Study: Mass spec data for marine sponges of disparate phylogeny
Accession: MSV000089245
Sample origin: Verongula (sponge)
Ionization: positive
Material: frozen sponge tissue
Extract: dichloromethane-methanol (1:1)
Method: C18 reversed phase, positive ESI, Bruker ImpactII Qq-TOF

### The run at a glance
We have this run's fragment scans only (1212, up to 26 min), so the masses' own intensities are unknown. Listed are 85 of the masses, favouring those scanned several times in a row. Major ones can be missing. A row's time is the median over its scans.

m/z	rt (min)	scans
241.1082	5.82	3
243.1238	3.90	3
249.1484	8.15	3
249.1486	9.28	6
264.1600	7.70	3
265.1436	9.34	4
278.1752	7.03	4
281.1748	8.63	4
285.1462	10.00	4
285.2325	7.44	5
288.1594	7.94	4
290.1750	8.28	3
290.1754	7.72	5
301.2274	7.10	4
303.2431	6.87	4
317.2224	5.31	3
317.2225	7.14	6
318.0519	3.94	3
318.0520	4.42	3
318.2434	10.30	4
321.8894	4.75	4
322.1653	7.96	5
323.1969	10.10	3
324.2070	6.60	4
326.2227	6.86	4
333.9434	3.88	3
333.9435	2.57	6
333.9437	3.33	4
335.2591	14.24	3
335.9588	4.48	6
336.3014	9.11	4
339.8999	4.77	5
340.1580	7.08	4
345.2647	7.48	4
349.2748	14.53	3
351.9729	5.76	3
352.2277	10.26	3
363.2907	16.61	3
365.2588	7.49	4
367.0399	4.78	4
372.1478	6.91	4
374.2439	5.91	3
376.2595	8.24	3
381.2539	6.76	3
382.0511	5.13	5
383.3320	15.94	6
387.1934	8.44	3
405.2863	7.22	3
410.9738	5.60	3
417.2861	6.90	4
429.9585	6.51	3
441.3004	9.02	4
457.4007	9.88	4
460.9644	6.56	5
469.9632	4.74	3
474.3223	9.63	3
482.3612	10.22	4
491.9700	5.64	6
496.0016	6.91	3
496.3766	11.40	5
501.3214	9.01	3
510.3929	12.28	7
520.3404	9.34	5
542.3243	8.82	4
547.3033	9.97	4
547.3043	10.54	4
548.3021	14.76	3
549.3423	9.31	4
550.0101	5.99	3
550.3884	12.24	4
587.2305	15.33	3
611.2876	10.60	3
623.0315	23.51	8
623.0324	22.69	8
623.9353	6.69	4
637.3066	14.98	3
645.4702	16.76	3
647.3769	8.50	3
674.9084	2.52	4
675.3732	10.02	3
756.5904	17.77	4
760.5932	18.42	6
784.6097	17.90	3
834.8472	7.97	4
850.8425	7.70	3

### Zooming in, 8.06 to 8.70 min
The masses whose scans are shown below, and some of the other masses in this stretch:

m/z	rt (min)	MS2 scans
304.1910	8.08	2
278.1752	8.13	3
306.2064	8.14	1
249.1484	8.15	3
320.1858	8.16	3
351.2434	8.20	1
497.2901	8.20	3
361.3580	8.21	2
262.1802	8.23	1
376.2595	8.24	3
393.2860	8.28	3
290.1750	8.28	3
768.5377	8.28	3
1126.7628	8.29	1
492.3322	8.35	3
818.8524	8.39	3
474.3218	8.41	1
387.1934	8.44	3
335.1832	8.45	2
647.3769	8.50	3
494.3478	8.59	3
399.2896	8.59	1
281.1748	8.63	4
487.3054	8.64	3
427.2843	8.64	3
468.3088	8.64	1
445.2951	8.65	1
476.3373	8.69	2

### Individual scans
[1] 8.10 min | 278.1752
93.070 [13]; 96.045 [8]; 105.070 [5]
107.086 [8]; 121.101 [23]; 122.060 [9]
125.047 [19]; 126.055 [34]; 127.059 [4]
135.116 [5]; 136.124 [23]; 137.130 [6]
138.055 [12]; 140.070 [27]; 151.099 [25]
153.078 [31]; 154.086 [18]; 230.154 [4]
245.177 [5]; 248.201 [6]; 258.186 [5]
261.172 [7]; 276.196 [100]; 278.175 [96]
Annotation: Ion formula probably C16H24NO3+.
Peak formulas, by exact mass: 278.175 C16H24NO3+ (precursor) | 230.154 C15H20NO+ | 154.086 C8H12NO2+ | 153.078 C8H11NO2+• | 151.099 C9H13NO+• | 140.070 C7H10NO2+ | 138.055 C7H8NO2+ | 135.116 C10H15+ | 126.055 C6H8NO2+ | 125.047 C6H7NO2+• | 122.060 C7H8NO+ | 121.101 C9H13+ | 107.086 C8H11+ | 105.070 C8H9+ | 96.045 C5H6NO+ | 93.070 C7H9+

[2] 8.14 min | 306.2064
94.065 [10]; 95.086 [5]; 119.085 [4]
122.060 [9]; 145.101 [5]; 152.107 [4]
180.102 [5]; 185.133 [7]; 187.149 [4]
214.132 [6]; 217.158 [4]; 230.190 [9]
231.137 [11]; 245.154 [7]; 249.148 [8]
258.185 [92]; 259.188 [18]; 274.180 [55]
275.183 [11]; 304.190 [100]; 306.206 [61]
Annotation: Ion formula probably C18H28NO3+.
Peak formulas, by exact mass: 306.206 C18H28NO3+ (precursor) | 274.180 C17H24NO2+ | 258.185 C17H24NO+ | 245.154 C16H21O2+ | 231.137 C15H19O2+ | 230.190 C16H24N+ | 217.158 C15H21O+ | 187.149 C14H19+ | 185.133 C14H17+ | 180.102 C10H14NO2+ | 152.107 C9H14NO+ | 145.101 C11H13+ | 122.060 C7H8NO+ | 119.085 C9H11+ | 95.086 C7H11+ | 94.065 C6H8N+

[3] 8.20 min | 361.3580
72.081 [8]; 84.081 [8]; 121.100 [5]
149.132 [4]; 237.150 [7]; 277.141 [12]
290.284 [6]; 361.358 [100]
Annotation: Ion C24H45N2+, likely [M+H]+ of C24H44N2; structure open. A better scan would help confirm this.
Peak formulas, by exact mass: 361.358 C24H45N2+ (precursor) | 290.284 C20H36N+ | 149.132 C11H17+ | 84.081 C5H10N+ | 72.081 C4H10N+

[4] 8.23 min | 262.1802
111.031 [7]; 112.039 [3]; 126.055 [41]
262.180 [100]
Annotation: Ion C16H24NO2+, likely [M+H]+ of C16H23NO2; structure open.
Candidates for C16H23NO2 [M+H]+, with the chance of each: 1-(3,7-dimethylocta-2,6-dienyl)-3-methoxypyridin-2-one, COc1cccn(CC=C(C)CCC=C(C)C)c1=O (0.12) | other (0.88)
Peak formulas, by exact mass: 262.180 C16H24NO2+ (precursor) | 126.055 C6H8NO2+ | 112.039 C5H6NO2+ | 111.031 C5H5NO2+•

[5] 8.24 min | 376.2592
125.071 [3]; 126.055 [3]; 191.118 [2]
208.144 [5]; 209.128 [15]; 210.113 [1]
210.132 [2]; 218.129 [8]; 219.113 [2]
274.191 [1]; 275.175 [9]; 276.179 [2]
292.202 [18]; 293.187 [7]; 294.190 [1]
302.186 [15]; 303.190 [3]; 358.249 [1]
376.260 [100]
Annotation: [M+H]+ of C21H33N3O3, probably CC(C)(C)C(=O)Nc1cc(NC(=O)C(C)(C)C)cc(NC(=O)C(C)(C)C)c1. Likely class: Benzene and substituted derivatives.
Candidates for C21H33N3O3 [M+H]+, with the chance of each: CC(C)(C)C(=O)Nc1cc(NC(=O)C(C)(C)C)cc(NC(=O)C(C)(C)C)c1 (0.71) | other (0.29)
Peak formulas, by exact mass: 376.260 C21H34N3O3+ (precursor) | 358.249 C21H32N3O2+ | 302.186 C17H24N3O2+ | 293.187 C16H25N2O3+ | 292.202 C16H26N3O2+ (*Nc1cc(NC(=O)C(C)(C)C)cc(NC(=O)C(C)(C)C)c1) | 275.175 C16H23N2O2+ (*c1cc(NC(=O)C(C)(C)C)cc(NC(=O)C(C)(C)C)c1) | 274.191 C16H24N3O+ | 219.113 C12H15N2O2+ | 218.129 C12H16N3O+ | 210.113 C11H16NO3+ | 209.128 C11H17N2O2+ | 208.144 C11H18N3O+ | 191.118 C11H15N2O+ | 126.055 C6H8NO2+ | 125.071 C6H9N2O+

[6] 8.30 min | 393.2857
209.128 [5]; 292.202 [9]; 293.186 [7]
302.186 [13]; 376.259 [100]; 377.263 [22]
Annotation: Appears at about the same time as scan 5, and the two masses fit one molecule, C21H33N3O3, as [M+H]+ there and [M+NH4]+ here. Tentatively CC(C)(C)C(=O)Nc1cc(NC(=O)C(C)(C)C)cc(NC(=O)C(C)(C)C)c1 (C21H33N3O3, [M+NH4]+). Likely class: Benzene and substituted derivatives.
Candidates for C21H33N3O3 [M+NH4]+, with the chance of each: CC(C)(C)C(=O)Nc1cc(NC(=O)C(C)(C)C)cc(NC(=O)C(C)(C)C)c1 (0.67) | N-[3,5-bis(2-methylbutanoylamino)phenyl]-2-methylbutanamide, CCC(C)C(=O)Nc1cc(NC(=O)C(C)CC)cc(NC(=O)C(C)CC)c1 (0.05) | other (0.28)
Peak formulas, by exact mass: 376.259 C21H34N3O3+ | 293.186 C16H25N2O3+ | 292.202 C16H26N3O2+ | 209.128 C11H17N2O2+

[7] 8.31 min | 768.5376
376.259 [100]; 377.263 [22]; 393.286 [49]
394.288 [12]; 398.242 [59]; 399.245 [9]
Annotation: Appears at about the same time as scan 5, and the two masses fit one molecule, C21H33N3O3, as [M+H]+ there and [2M+NH4]+ here. Tentatively CC(C)(C)C(=O)Nc1cc(NC(=O)C(C)(C)C)cc(NC(=O)C(C)(C)C)c1 (C21H33N3O3, [2M+NH4]+). This ion alone may not settle the call.
Peak formulas, by exact mass: 398.242 C18H32N5O5+ | 376.259 C21H34N3O3+

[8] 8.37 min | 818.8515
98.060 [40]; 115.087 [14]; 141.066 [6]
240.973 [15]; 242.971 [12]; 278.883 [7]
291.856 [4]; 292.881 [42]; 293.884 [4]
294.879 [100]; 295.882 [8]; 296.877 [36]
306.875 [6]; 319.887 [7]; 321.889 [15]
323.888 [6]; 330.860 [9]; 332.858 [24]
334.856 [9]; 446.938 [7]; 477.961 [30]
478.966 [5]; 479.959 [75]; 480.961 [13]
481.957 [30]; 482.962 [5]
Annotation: Low-mass fragments fit 141.066 C6H9N2O2+, 115.087 C5H11N2O+, 98.060 C5H8NO+.

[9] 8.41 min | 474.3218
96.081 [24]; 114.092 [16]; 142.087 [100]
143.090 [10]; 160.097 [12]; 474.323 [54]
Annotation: Ion formula probably C28H44NO5+.
Peak formulas, by exact mass: 474.323 C28H44NO5+ (precursor) | 160.097 C7H14NO3+ | 142.087 C7H12NO2+ | 114.092 C6H12NO+ | 96.081 C6H10N+

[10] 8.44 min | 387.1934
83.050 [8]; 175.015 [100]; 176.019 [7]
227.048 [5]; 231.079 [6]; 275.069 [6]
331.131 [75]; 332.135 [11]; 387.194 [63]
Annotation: Neutral losses: C4H8 to 331.131. Low-mass fragments fit 83.050 C5H7O+.

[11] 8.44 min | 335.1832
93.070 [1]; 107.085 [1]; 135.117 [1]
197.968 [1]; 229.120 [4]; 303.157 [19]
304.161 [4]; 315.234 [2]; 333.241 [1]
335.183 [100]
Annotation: Ion C17H28NaO5+, likely [M+Na]+ of C17H28O5; structure open.
Peak formulas, by exact mass: 335.183 C17H28NaO5+ (precursor) | 303.157 C16H24NaO4+ | 229.120 C13H18NaO2+ | 135.117 C10H15+ | 107.085 C8H11+ | 93.070 C7H9+

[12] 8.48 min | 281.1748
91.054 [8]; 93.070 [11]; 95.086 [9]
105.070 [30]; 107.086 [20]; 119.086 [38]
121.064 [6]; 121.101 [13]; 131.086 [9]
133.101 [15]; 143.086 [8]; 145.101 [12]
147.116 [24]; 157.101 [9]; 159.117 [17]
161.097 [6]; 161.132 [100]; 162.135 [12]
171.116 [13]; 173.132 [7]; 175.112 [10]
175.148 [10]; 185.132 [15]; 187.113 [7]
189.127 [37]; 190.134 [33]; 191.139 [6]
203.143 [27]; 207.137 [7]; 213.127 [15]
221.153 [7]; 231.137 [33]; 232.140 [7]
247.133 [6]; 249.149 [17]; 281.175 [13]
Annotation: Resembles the [M+H]+ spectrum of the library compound (COC(=O)C1=CC(O)C23OOC1CC2(C)CCC3C(C)C, m/z 297.1697); the precursor differs by -O. Formula C16H24O4, [M+H]+. The formula is firmer than the structure.
Peak formulas, by exact mass: 281.175 C16H25O4+ (precursor) | 249.149 C15H21O3+ | 247.133 C15H19O3+ | 231.137 C15H19O2+ | 213.127 C15H17O+ | 207.137 C13H19O2+ | 203.143 C14H19O+ | 189.127 C13H17O+ | 187.113 C13H15O+ | 185.132 C14H17+ | 175.148 C13H19+ | 175.112 C12H15O+ | 173.132 C13H17+ | 161.132 C12H17+ | 159.117 C12H15+ | 147.116 C11H15+ | 145.101 C11H13+ | 143.086 C11H11+ | 133.101 C10H13+ | 131.086 C10H11+ | 121.101 C9H13+ | 121.064 C8H9O+ | 119.086 C9H11+ | 107.086 C8H11+ | 105.070 C8H9+ | 95.086 C7H11+ | 93.070 C7H9+ | 91.054 C7H7+

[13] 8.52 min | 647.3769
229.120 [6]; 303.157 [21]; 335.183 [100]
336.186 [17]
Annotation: Comes out with scan 11, and the two masses fit one molecule, C17H28O5, as [M+Na]+ there and [2M+Na]+ here. That would make the ion C34H56NaO10+.
Peak formulas, by exact mass: 335.183 C17H28NaO5+ | 303.157 C16H24NaO4+ | 229.120 C13H18NaO2+

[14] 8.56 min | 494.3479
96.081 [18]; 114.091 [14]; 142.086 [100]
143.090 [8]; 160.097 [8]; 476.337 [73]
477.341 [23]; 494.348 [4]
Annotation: Ion C28H48NO6+, likely [M+H]+ of C28H47NO6; structure open.
Peak formulas, by exact mass: 494.348 C28H48NO6+ (precursor) | 476.337 C28H46NO5+ | 160.097 C7H14NO3+ | 142.086 C7H12NO2+ | 114.091 C6H12NO+ | 96.081 C6H10N+

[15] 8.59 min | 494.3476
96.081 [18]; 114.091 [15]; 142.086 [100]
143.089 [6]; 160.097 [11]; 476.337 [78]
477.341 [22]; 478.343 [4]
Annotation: Ion C28H48NO6+, likely [M+H]+ of C28H47NO6; structure open.
Peak formulas, by exact mass: 476.337 C28H46NO5+ | 160.097 C7H14NO3+ | 142.086 C7H12NO2+ | 114.091 C6H12NO+ | 96.081 C6H10N+

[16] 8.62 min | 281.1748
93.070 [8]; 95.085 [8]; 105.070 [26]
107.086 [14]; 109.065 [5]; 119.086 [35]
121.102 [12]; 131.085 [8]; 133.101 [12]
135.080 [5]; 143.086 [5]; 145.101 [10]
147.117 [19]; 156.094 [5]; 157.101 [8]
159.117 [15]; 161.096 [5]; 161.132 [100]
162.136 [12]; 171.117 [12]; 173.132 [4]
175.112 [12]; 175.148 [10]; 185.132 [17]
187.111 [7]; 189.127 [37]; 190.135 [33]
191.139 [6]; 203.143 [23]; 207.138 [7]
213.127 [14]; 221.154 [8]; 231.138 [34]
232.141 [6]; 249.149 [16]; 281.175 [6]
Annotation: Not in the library, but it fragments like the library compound (COC(=O)C1=CC(O)C23OOC1CC2(C)CCC3C(C)C) offset by -15.9949 = -O. Ion C16H25O4+, neutral C16H24O4. The scaffold is a hypothesis.
Peak formulas, by exact mass: 281.175 C16H25O4+ (precursor) | 249.149 C15H21O3+ | 231.138 C15H19O2+ | 213.127 C15H17O+ | 207.138 C13H19O2+ | 203.143 C14H19O+ | 189.127 C13H17O+ | 187.111 C13H15O+ | 185.132 C14H17+ | 175.148 C13H19+ | 175.112 C12H15O+ | 173.132 C13H17+ | 171.117 C13H15+ | 161.132 C12H17+ | 159.117 C12H15+ | 147.117 C11H15+ | 145.101 C11H13+ | 143.086 C11H11+ | 135.080 C9H11O+ | 133.101 C10H13+ | 131.085 C10H11+ | 121.102 C9H13+ | 119.086 C9H11+ | 109.065 C7H9O+ | 107.086 C8H11+ | 105.070 C8H9+ | 95.085 C7H11+ | 93.070 C7H9+

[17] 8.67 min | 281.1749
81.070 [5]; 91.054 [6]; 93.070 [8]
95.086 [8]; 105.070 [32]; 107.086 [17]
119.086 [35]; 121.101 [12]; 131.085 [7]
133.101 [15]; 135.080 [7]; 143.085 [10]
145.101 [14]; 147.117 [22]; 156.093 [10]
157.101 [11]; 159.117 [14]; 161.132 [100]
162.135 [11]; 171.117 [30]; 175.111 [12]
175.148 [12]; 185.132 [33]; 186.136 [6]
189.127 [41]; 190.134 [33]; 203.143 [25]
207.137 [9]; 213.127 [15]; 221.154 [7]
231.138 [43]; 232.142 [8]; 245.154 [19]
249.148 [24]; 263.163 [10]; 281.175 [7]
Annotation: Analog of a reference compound (COC(=O)C1=CC(O)C23OOC1CC2(C)CCC3C(C)C); mass difference -15.9949, -O. Formula C16H24O4, [M+H]+. The formula is firmer than the structure.
Peak formulas, by exact mass: 281.175 C16H25O4+ (precursor) | 263.163 C16H23O3+ | 249.148 C15H21O3+ | 231.138 C15H19O2+ | 213.127 C15H17O+ | 203.143 C14H19O+ | 189.127 C13H17O+ | 185.132 C14H17+ | 175.148 C13H19+ | 171.117 C13H15+ | 161.132 C12H17+ | 159.117 C12H15+ | 147.117 C11H15+ | 145.101 C11H13+ | 143.085 C11H11+ | 135.080 C9H11O+ | 133.101 C10H13+ | 131.085 C10H11+ | 121.101 C9H13+ | 119.086 C9H11+ | 107.086 C8H11+ | 105.070 C8H9+ | 95.086 C7H11+ | 93.070 C7H9+ | 91.054 C7H7+ | 81.070 C6H9+

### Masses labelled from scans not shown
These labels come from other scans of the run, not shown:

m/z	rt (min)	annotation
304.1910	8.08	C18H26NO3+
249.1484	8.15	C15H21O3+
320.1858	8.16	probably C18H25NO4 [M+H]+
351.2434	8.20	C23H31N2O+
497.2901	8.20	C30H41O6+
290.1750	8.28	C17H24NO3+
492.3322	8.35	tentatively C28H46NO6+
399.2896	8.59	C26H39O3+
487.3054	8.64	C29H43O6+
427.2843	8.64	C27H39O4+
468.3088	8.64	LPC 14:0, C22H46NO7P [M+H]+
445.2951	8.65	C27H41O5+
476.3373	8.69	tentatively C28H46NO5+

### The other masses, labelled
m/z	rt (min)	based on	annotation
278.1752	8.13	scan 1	tentatively C16H24NO3+
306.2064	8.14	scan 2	tentatively C18H28NO3+
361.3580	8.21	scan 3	probably C24H44N2 [M+H]+
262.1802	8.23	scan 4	probably C16H23NO2 [M+H]+
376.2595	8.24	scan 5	likely CC(C)(C)C(=O)Nc1cc(NC(=O)C(C)(C)C)cc(NC(=O)C(C)(C)C)c1, C21H33N3O3 [M+H]+, usually a lab contaminant
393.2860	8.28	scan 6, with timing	probably [M+NH4]+ of the molecule that gives 376.2595 (C21H33N3O3), usually a lab contaminant
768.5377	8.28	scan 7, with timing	probably [2M+NH4]+ of the molecule that gives 376.2595 (C21H33N3O3), usually a lab contaminant
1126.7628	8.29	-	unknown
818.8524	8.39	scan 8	unknown
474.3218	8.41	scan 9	tentatively C28H44NO5+
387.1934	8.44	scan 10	unknown
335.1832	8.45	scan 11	probably C17H28O5 [M+Na]+
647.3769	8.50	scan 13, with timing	probably [2M+Na]+ of the molecule that gives 335.1832 (C17H28O5)
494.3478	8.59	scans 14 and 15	probably C28H47NO6 [M+H]+
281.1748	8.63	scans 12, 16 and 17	probably C16H24O4 [M+H]+

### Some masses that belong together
- At 8.24 min, 3 masses probably come from one molecule, likely CC(C)(C)C(=O)Nc1cc(NC(=O)C(C)(C)C)cc(NC(=O)C(C)(C)C)c1 (C21H33N3O3), usually a lab contaminant: 376.2595 [M+H]+, 393.2860 [M+NH4]+ and 768.5377 [2M+NH4]+.
- At 8.45 min, 2 masses probably come from one molecule, C17H28O5: 335.1832 [M+Na]+ and 647.3769 [2M+Na]+.